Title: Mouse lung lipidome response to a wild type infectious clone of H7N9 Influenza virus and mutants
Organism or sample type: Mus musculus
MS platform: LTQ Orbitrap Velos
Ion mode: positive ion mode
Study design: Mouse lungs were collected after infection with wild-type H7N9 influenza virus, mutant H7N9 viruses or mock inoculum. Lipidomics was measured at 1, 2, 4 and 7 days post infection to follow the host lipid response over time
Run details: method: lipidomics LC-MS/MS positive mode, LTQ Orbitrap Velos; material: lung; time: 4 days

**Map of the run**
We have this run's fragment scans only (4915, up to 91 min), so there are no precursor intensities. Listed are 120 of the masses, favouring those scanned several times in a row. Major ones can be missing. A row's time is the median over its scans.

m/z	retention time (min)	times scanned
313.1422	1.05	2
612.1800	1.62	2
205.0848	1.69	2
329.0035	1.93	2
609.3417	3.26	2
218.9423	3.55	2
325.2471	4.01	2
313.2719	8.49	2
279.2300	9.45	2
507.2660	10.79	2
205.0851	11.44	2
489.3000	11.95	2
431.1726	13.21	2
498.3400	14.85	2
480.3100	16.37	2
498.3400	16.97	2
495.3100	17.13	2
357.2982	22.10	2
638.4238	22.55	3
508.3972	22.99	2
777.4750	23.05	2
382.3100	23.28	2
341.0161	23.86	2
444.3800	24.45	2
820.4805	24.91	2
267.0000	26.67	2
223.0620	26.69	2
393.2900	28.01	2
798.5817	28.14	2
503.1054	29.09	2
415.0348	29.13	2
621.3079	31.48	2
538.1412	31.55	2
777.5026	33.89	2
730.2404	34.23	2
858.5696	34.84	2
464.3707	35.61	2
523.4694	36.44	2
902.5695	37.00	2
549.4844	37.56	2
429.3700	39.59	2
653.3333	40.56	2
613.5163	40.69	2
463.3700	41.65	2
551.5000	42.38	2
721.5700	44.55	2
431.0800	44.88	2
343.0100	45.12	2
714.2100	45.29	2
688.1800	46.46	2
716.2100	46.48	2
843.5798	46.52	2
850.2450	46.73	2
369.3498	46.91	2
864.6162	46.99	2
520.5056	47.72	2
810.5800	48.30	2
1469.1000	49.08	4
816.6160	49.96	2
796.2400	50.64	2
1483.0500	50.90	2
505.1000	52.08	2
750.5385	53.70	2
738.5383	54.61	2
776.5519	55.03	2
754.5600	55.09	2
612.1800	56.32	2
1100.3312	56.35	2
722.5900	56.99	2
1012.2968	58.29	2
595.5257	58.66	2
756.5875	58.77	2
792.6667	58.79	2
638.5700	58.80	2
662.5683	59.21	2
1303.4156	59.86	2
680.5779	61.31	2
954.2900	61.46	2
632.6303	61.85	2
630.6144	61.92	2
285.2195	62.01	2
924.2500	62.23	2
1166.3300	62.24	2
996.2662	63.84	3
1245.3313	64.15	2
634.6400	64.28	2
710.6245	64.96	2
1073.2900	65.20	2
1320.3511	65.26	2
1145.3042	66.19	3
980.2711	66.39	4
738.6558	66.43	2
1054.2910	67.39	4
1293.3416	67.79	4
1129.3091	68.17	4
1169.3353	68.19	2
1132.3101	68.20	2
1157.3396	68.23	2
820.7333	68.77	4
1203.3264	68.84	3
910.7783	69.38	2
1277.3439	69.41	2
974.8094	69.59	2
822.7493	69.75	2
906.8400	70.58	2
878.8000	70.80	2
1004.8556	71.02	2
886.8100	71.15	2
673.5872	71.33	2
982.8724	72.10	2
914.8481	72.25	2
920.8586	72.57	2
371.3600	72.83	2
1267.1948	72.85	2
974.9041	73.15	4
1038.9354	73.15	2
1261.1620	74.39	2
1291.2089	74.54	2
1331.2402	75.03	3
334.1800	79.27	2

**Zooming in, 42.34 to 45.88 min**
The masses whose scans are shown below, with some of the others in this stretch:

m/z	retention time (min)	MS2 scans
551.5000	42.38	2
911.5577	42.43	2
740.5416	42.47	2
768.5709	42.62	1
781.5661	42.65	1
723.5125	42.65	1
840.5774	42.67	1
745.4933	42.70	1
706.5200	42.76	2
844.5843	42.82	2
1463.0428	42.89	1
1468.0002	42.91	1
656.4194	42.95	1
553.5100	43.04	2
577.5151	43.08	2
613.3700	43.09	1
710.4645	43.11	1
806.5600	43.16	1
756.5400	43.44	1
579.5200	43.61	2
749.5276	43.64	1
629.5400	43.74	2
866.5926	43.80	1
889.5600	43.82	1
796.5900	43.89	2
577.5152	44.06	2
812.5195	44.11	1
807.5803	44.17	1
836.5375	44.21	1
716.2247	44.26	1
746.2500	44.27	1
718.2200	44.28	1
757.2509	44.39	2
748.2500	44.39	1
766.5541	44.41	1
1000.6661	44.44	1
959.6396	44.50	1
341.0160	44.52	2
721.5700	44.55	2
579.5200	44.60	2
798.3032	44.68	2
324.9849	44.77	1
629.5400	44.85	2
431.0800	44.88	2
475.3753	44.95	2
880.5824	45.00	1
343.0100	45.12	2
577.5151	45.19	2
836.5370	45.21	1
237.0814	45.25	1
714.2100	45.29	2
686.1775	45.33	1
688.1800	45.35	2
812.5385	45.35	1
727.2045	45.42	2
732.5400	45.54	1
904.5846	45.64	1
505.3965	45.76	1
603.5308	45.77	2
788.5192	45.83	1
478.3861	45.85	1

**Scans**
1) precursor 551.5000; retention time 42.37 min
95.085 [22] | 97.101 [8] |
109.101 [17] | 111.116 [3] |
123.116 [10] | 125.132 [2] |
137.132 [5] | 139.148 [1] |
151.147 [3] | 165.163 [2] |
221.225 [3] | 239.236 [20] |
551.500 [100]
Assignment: Composition C35H67O4+; not identified further.
Assigned peaks: 95.085: C7H11+ | 97.101: C7H13+ | 109.101: C8H13+ | 111.116: C8H15+ | 123.116: C9H15+ | 125.132: C9H17+ | 137.132: C10H17+ | 151.147: C11H19+ | 165.163: C12H21+ | 221.225: C16H29+ | 239.236: C16H31O+ | 551.500: C35H67O4+ precursor

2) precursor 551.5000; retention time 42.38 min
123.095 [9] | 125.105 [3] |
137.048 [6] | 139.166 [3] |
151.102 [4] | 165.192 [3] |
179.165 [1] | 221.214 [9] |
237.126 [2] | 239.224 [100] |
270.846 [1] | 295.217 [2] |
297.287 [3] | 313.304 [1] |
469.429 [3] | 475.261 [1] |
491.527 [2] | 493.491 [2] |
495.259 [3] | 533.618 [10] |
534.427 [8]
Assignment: Tentative composition C35H67O4+. A better scan would help confirm this.

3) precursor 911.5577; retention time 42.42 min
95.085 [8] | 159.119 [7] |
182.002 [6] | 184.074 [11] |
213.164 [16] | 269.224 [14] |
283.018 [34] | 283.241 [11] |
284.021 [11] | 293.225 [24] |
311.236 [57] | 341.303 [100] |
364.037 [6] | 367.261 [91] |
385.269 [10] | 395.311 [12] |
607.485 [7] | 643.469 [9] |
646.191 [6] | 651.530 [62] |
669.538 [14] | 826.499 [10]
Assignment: Likely formula C49H83O13P ([M+H]+, ion C49H84O13P+).
Assigned peaks: 95.085: C7H11+ | 213.164: C16H21+ | 269.224: C20H29+ | 283.241: C21H31+ | 293.225: C22H29+ | 311.236: C22H31O+ | 341.303: C21H41O3+ | 367.261: C25H35O2+ | 385.269: C18H42O6P+ | 607.485: C37H68O4P+ | 643.469: C36H68O7P+

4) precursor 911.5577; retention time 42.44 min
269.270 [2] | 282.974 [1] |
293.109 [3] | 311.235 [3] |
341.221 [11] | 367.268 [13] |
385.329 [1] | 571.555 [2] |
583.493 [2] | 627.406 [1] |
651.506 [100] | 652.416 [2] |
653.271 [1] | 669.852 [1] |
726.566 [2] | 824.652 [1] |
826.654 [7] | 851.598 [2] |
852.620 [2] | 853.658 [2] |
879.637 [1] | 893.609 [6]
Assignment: Likely formula C49H83O13P ([M+H]+, ion C49H84O13P+). Class: Glycerophospholipids. A better scan would help confirm this.
Assigned peaks: 341.221: C19H34O3P+ | 367.268: C18H39O7+ | 651.506: C39H72O5P+

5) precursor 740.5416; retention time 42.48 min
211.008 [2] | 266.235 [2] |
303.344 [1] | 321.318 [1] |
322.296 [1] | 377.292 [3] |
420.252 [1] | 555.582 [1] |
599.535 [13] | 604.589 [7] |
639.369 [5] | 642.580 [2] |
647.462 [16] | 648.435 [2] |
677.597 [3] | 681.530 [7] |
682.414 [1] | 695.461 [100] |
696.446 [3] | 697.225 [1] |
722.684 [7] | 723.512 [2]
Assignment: Tentative composition C38H79NO10P+. This ion alone may not settle the call. Some main peaks are unassigned, so the spectrum may be mixed.

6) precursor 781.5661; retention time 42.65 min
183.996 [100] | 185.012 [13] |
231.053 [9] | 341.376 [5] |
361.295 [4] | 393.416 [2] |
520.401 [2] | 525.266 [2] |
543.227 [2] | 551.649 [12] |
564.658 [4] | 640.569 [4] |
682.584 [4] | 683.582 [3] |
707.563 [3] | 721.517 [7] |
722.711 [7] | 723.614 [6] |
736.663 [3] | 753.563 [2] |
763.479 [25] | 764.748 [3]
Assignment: Tentative composition C40H82N2O10P+. A better scan would help confirm this.

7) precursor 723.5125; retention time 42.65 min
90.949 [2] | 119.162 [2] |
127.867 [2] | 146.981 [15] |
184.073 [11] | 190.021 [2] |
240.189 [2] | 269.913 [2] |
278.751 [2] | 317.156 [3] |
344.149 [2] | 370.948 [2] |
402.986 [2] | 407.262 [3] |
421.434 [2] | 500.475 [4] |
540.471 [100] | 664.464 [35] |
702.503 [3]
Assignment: Tentative composition C38H76O10P+. This ion alone may not settle the call.

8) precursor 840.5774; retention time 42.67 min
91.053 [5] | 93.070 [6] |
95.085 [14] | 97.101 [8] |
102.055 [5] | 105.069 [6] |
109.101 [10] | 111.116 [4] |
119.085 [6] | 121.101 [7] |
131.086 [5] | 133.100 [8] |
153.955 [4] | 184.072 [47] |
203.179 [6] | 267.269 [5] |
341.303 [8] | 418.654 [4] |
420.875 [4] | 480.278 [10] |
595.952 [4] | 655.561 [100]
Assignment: By mass alone: 133.100 C10H13+, 121.101 C9H13+, 119.085 C9H11+, 109.101 C8H13+, 105.069 C8H9+, 102.055 C4H8NO2+, 97.101 C7H13+, 95.085 C7H11+, 93.070 C7H9+, 91.053 C7H7+. Formula: undetermined. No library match.

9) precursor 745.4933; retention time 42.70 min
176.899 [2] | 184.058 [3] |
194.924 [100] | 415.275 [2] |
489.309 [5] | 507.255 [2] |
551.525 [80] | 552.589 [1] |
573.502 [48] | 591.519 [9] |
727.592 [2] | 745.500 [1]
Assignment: Tentative composition C38H75NaO10P+. A better scan would help confirm this.

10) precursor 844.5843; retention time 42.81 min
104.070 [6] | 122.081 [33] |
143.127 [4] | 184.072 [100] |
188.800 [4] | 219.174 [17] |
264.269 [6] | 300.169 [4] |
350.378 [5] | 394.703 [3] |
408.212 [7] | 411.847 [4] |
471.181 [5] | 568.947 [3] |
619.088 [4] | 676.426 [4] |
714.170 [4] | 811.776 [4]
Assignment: The ion is best explained as C49H83NO8P+.
Assigned peaks: 104.070: C4H10NO2+ | 122.081: C4H12NO3+ | 184.072: C5H15NO4P+ | 219.174: C15H23O+ | 264.269: C18H34N+ | 350.378: C24H48N+ | 408.212: C18H35NO7P+

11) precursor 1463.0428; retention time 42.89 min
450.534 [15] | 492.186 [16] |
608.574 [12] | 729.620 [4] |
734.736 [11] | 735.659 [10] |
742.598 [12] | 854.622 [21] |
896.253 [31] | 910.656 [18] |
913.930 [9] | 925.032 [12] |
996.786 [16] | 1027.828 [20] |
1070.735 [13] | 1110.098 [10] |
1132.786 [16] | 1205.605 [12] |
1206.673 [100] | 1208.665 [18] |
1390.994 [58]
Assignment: Tentative composition C76H154NO20P2+. This ion alone may not settle the call. Some main peaks are unassigned, so the spectrum may be mixed.

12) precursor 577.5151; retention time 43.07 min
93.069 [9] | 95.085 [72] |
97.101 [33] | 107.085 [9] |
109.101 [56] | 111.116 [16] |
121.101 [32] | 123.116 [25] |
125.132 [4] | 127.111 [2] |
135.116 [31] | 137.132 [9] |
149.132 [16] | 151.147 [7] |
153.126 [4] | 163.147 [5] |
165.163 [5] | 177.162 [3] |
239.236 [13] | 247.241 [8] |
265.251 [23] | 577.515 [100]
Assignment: Composition C37H69O4+; not identified further. Class: Glycerolipids.
Assigned peaks: 93.069: C7H9+ | 95.085: C7H11+ | 97.101: C7H13+ | 107.085: C8H11+ | 109.101: C8H13+ | 111.116: C8H15+ | 121.101: C9H13+ | 123.116: C9H15+ | 125.132: C9H17+ | 135.116: C10H15+ | 137.132: C10H17+ | 149.132: C11H17+ | 151.147: C11H19+ | 153.126: C10H17O+ | 163.147: C12H19+ | 165.163: C12H21+ | 239.236: C16H31O+ | 247.241: C18H31+ | 265.251: C18H33O+ | 577.515: C37H69O4+ precursor

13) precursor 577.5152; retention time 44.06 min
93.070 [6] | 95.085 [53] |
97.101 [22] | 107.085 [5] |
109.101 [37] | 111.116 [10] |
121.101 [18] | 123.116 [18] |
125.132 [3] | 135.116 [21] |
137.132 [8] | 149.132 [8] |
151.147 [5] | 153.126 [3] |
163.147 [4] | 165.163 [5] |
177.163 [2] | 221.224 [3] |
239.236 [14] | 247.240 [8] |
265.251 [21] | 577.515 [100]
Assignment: Composition C37H69O4+; not identified further.
Assigned peaks: 93.070: C7H9+ | 95.085: C7H11+ | 97.101: C7H13+ | 107.085: C8H11+ | 109.101: C8H13+ | 111.116: C8H15+ | 121.101: C9H13+ | 123.116: C9H15+ | 125.132: C9H17+ | 135.116: C10H15+ | 137.132: C10H17+ | 149.132: C11H17+ | 151.147: C11H19+ | 153.126: C10H17O+ | 163.147: C12H19+ | 165.163: C12H21+ | 221.224: C16H29+ | 239.236: C16H31O+ | 247.240: C18H31+ | 265.251: C18H33O+ | 577.515: C37H69O4+ precursor

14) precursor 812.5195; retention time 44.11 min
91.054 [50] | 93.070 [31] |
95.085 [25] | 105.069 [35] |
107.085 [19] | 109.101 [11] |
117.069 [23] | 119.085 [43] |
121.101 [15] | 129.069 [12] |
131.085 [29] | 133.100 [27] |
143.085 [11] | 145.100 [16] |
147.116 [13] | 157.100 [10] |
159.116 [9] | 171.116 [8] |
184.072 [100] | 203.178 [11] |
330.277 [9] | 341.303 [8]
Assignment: Composition C47H75NO8P+; not identified further.
Assigned peaks: 91.054: C7H7+ | 93.070: C7H9+ | 95.085: C7H11+ | 105.069: C8H9+ | 107.085: C8H11+ | 109.101: C8H13+ | 117.069: C9H9+ | 119.085: C9H11+ | 121.101: C9H13+ | 129.069: C10H9+ | 131.085: C10H11+ | 133.100: C10H13+ | 143.085: C11H11+ | 145.100: C11H13+ | 147.116: C11H15+ | 157.100: C12H13+ | 159.116: C12H15+ | 171.116: C13H15+ | 184.072: C5H15NO4P+ | 203.178: C15H23+ | 330.277: C22H36NO+ | 341.303: C21H41O3+

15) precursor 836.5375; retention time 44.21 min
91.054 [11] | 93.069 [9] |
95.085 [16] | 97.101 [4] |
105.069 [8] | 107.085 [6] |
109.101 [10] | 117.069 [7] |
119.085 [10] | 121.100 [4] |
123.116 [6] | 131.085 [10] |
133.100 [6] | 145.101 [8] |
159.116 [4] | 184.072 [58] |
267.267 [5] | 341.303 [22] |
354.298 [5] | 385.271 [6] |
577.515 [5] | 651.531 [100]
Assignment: Level 3: PS 40:6 | C46H78NO10P | [M+H]+.
Assigned peaks: 91.054: C7H7+ | 93.069: C7H9+ | 95.085: C7H11+ | 97.101: C7H13+ | 105.069: C8H9+ | 107.085: C8H11+ | 109.101: C8H13+ | 117.069: C9H9+ | 119.085: C9H11+ | 121.100: C9H13+ | 123.116: C9H15+ | 131.085: C10H11+ | 133.100: C10H13+ | 145.101: C11H13+ | 159.116: C12H15+ | 267.267: C18H35O+ | 341.303: C21H41O3+ | 354.298: C21H40NO3+ | 577.515: C37H69O4+

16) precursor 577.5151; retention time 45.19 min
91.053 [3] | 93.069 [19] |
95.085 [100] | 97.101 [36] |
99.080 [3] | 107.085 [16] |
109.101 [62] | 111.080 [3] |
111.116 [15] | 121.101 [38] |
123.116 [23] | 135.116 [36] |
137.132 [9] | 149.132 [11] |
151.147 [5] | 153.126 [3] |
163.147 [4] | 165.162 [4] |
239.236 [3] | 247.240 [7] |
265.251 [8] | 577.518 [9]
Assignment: Composition C37H69O4+; not identified further.
Assigned peaks: 93.069: C7H9+ | 95.085: C7H11+ | 97.101: C7H13+ | 107.085: C8H11+ | 109.101: C8H13+ | 111.116: C8H15+ | 121.101: C9H13+ | 123.116: C9H15+ | 135.116: C10H15+ | 137.132: C10H17+ | 149.132: C11H17+ | 151.147: C11H19+ | 163.147: C12H19+ | 247.240: C18H31+ | 265.251: C18H33O+ | 577.518: C37H69O4+ precursor

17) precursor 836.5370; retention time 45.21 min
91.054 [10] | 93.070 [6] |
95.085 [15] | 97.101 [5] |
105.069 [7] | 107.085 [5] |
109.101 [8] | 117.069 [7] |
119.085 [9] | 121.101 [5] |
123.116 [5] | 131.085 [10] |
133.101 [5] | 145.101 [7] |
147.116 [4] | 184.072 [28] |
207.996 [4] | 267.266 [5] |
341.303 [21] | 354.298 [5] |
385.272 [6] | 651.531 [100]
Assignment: Lipid: PS 40:6 (C46H78NO10P, [M+H]+).
Assigned peaks: 91.054: C7H7+ | 93.070: C7H9+ | 95.085: C7H11+ | 97.101: C7H13+ | 105.069: C8H9+ | 107.085: C8H11+ | 109.101: C8H13+ | 117.069: C9H9+ | 119.085: C9H11+ | 121.101: C9H13+ | 123.116: C9H15+ | 131.085: C10H11+ | 133.101: C10H13+ | 145.101: C11H13+ | 147.116: C11H15+ | 267.266: C18H35O+ | 341.303: C21H41O3+ | 354.298: C21H40NO3+

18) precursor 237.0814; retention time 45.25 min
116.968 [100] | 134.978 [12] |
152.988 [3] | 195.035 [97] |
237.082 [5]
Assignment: Reads as inorganic or metal-containing ion.

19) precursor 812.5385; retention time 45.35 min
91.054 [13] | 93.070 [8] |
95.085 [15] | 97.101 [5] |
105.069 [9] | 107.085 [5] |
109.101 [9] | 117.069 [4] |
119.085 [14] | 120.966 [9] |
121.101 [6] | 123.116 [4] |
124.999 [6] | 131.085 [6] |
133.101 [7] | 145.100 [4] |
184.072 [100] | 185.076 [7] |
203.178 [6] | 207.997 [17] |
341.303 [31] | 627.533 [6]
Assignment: Likely formula C44H78NO10P ([M+H]+, ion C44H79NO10P+).
Assigned peaks: 91.054: C7H7+ | 93.070: C7H9+ | 95.085: C7H11+ | 97.101: C7H13+ | 105.069: C8H9+ | 107.085: C8H11+ | 109.101: C8H13+ | 117.069: C9H9+ | 119.085: C9H11+ | 121.101: C9H13+ | 123.116: C9H15+ | 124.999: C2H6O4P+ | 131.085: C10H11+ | 133.101: C10H13+ | 184.072: C5H15NO4P+ | 203.178: C15H23+ | 341.303: C21H41O3+ | 627.533: C41H71O4+

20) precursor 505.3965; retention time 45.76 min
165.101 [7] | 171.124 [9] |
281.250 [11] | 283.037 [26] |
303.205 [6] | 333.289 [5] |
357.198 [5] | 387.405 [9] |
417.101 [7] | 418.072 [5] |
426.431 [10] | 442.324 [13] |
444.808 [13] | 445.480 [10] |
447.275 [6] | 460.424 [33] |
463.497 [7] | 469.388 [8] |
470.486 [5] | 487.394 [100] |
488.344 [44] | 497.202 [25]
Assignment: Tentative composition C30H53N2O4+.

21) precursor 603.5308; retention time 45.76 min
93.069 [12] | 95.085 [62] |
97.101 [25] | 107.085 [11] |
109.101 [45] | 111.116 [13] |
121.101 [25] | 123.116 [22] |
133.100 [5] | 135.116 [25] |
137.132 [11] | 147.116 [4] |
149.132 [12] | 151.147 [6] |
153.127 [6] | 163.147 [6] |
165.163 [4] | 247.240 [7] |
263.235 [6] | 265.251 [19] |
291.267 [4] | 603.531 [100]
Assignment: Likely formula C39H72O5 ([M+H-H2O]+, ion C39H71O4+). Class: Glycerolipids.
Assigned peaks: 93.069: C7H9+ | 95.085: C7H11+ | 97.101: C7H13+ | 107.085: C8H11+ | 109.101: C8H13+ | 111.116: C8H15+ | 121.101: C9H13+ | 123.116: C9H15+ | 133.100: C10H13+ | 135.116: C10H15+ | 137.132: C10H17+ | 147.116: C11H15+ | 149.132: C11H17+ | 151.147: C11H19+ | 153.127: C10H17O+ | 163.147: C12H19+ | 165.163: C12H21+ | 247.240: C18H31+ | 263.235: C18H31O+ | 265.251: C18H33O+ | 291.267: C20H35O+ | 603.531: C39H71O4+ precursor

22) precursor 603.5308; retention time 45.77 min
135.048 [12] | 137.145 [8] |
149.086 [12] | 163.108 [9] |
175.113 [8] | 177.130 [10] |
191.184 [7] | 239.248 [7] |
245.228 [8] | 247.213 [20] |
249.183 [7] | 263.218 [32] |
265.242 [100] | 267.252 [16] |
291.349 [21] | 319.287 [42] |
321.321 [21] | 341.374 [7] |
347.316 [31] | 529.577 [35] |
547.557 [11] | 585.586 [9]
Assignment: Tentative composition C39H71O4+.

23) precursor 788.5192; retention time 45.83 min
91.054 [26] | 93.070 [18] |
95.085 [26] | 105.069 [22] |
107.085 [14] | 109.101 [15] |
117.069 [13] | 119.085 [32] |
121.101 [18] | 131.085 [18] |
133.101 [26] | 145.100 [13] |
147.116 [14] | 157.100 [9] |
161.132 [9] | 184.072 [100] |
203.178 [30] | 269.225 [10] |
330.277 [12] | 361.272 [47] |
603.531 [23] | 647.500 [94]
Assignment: Composition C45H75NO8P+; not identified further. Class: Glycerophospholipids.
Assigned peaks: 91.054: C7H7+ | 93.070: C7H9+ | 95.085: C7H11+ | 105.069: C8H9+ | 107.085: C8H11+ | 109.101: C8H13+ | 117.069: C9H9+ | 119.085: C9H11+ | 121.101: C9H13+ | 131.085: C10H11+ | 133.101: C10H13+ | 145.100: C11H13+ | 147.116: C11H15+ | 157.100: C12H13+ | 161.132: C12H17+ | 184.072: C5H15NO4P+ | 203.178: C15H23+ | 269.225: C20H29+ | 330.277: C22H36NO+ | 361.272: C23H37O3+ | 603.531: C39H71O4+ | 647.500: C43H67O4+

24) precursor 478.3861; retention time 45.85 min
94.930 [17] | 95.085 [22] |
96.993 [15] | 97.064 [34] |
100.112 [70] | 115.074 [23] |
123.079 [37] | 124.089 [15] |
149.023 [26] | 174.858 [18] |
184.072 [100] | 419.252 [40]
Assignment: By mass alone: 100.112 C6H14N+, 95.085 C7H11+. Formula: undetermined. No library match.

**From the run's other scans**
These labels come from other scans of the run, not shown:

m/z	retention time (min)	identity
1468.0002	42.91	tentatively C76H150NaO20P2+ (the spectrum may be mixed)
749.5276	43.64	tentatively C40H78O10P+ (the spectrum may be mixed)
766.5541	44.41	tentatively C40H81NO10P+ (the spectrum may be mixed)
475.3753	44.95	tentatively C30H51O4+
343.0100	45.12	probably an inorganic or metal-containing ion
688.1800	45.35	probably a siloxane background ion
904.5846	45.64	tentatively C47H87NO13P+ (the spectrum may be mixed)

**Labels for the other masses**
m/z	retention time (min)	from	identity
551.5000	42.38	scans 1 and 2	C35H67O4+
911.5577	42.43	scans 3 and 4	probably C49H83O13P [M+H]+
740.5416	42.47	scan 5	tentatively C38H79NO10P+ (the spectrum may be mixed)
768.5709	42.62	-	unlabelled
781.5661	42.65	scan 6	tentatively C40H82N2O10P+
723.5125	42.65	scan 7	tentatively C38H76O10P+
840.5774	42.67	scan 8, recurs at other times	unlabelled (perhaps background, or a peak's tail)
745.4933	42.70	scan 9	tentatively C38H75NaO10P+
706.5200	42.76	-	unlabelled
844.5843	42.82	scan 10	C49H83NO8P+
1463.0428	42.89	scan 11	tentatively C76H154NO20P2+ (the spectrum may be mixed)
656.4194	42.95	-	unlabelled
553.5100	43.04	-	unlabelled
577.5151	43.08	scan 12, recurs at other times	C37H69O4+ (perhaps background, or a peak's tail)
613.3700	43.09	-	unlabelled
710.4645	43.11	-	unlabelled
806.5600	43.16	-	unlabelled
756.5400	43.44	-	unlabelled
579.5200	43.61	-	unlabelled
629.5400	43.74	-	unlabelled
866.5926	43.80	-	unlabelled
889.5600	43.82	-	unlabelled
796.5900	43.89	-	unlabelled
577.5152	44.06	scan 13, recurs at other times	C37H69O4+ (perhaps background, or a peak's tail)
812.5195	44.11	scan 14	C47H75NO8P+
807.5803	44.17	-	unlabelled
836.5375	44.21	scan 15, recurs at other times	PS 40:6, C46H78NO10P [M+H]+ (perhaps background, or a peak's tail)
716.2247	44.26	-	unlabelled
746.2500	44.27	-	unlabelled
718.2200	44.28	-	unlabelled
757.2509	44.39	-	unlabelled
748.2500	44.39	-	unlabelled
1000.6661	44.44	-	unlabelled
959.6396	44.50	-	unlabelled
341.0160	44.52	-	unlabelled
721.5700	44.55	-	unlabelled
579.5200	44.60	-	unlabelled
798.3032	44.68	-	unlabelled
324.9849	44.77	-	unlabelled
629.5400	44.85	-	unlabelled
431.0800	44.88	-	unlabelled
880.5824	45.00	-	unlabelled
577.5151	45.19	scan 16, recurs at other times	C37H69O4+ (perhaps background, or a peak's tail)
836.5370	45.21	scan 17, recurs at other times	PS 40:6, C46H78NO10P [M+H]+ (perhaps background, or a peak's tail)
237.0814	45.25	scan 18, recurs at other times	probably an inorganic or metal-containing ion (perhaps background, or a peak's tail)
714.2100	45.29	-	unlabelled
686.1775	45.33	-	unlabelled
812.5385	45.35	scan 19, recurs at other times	probably C44H78NO10P [M+H]+ (perhaps background, or a peak's tail)
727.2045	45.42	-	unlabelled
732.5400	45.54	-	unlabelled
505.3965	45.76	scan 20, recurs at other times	tentatively C30H53N2O4+ (perhaps background, or a peak's tail)
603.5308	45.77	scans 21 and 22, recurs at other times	probably C39H72O5 [M+H-H2O]+ (perhaps background, or a peak's tail)
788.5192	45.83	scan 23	C45H75NO8P+
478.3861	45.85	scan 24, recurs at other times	unlabelled (perhaps background, or a peak's tail)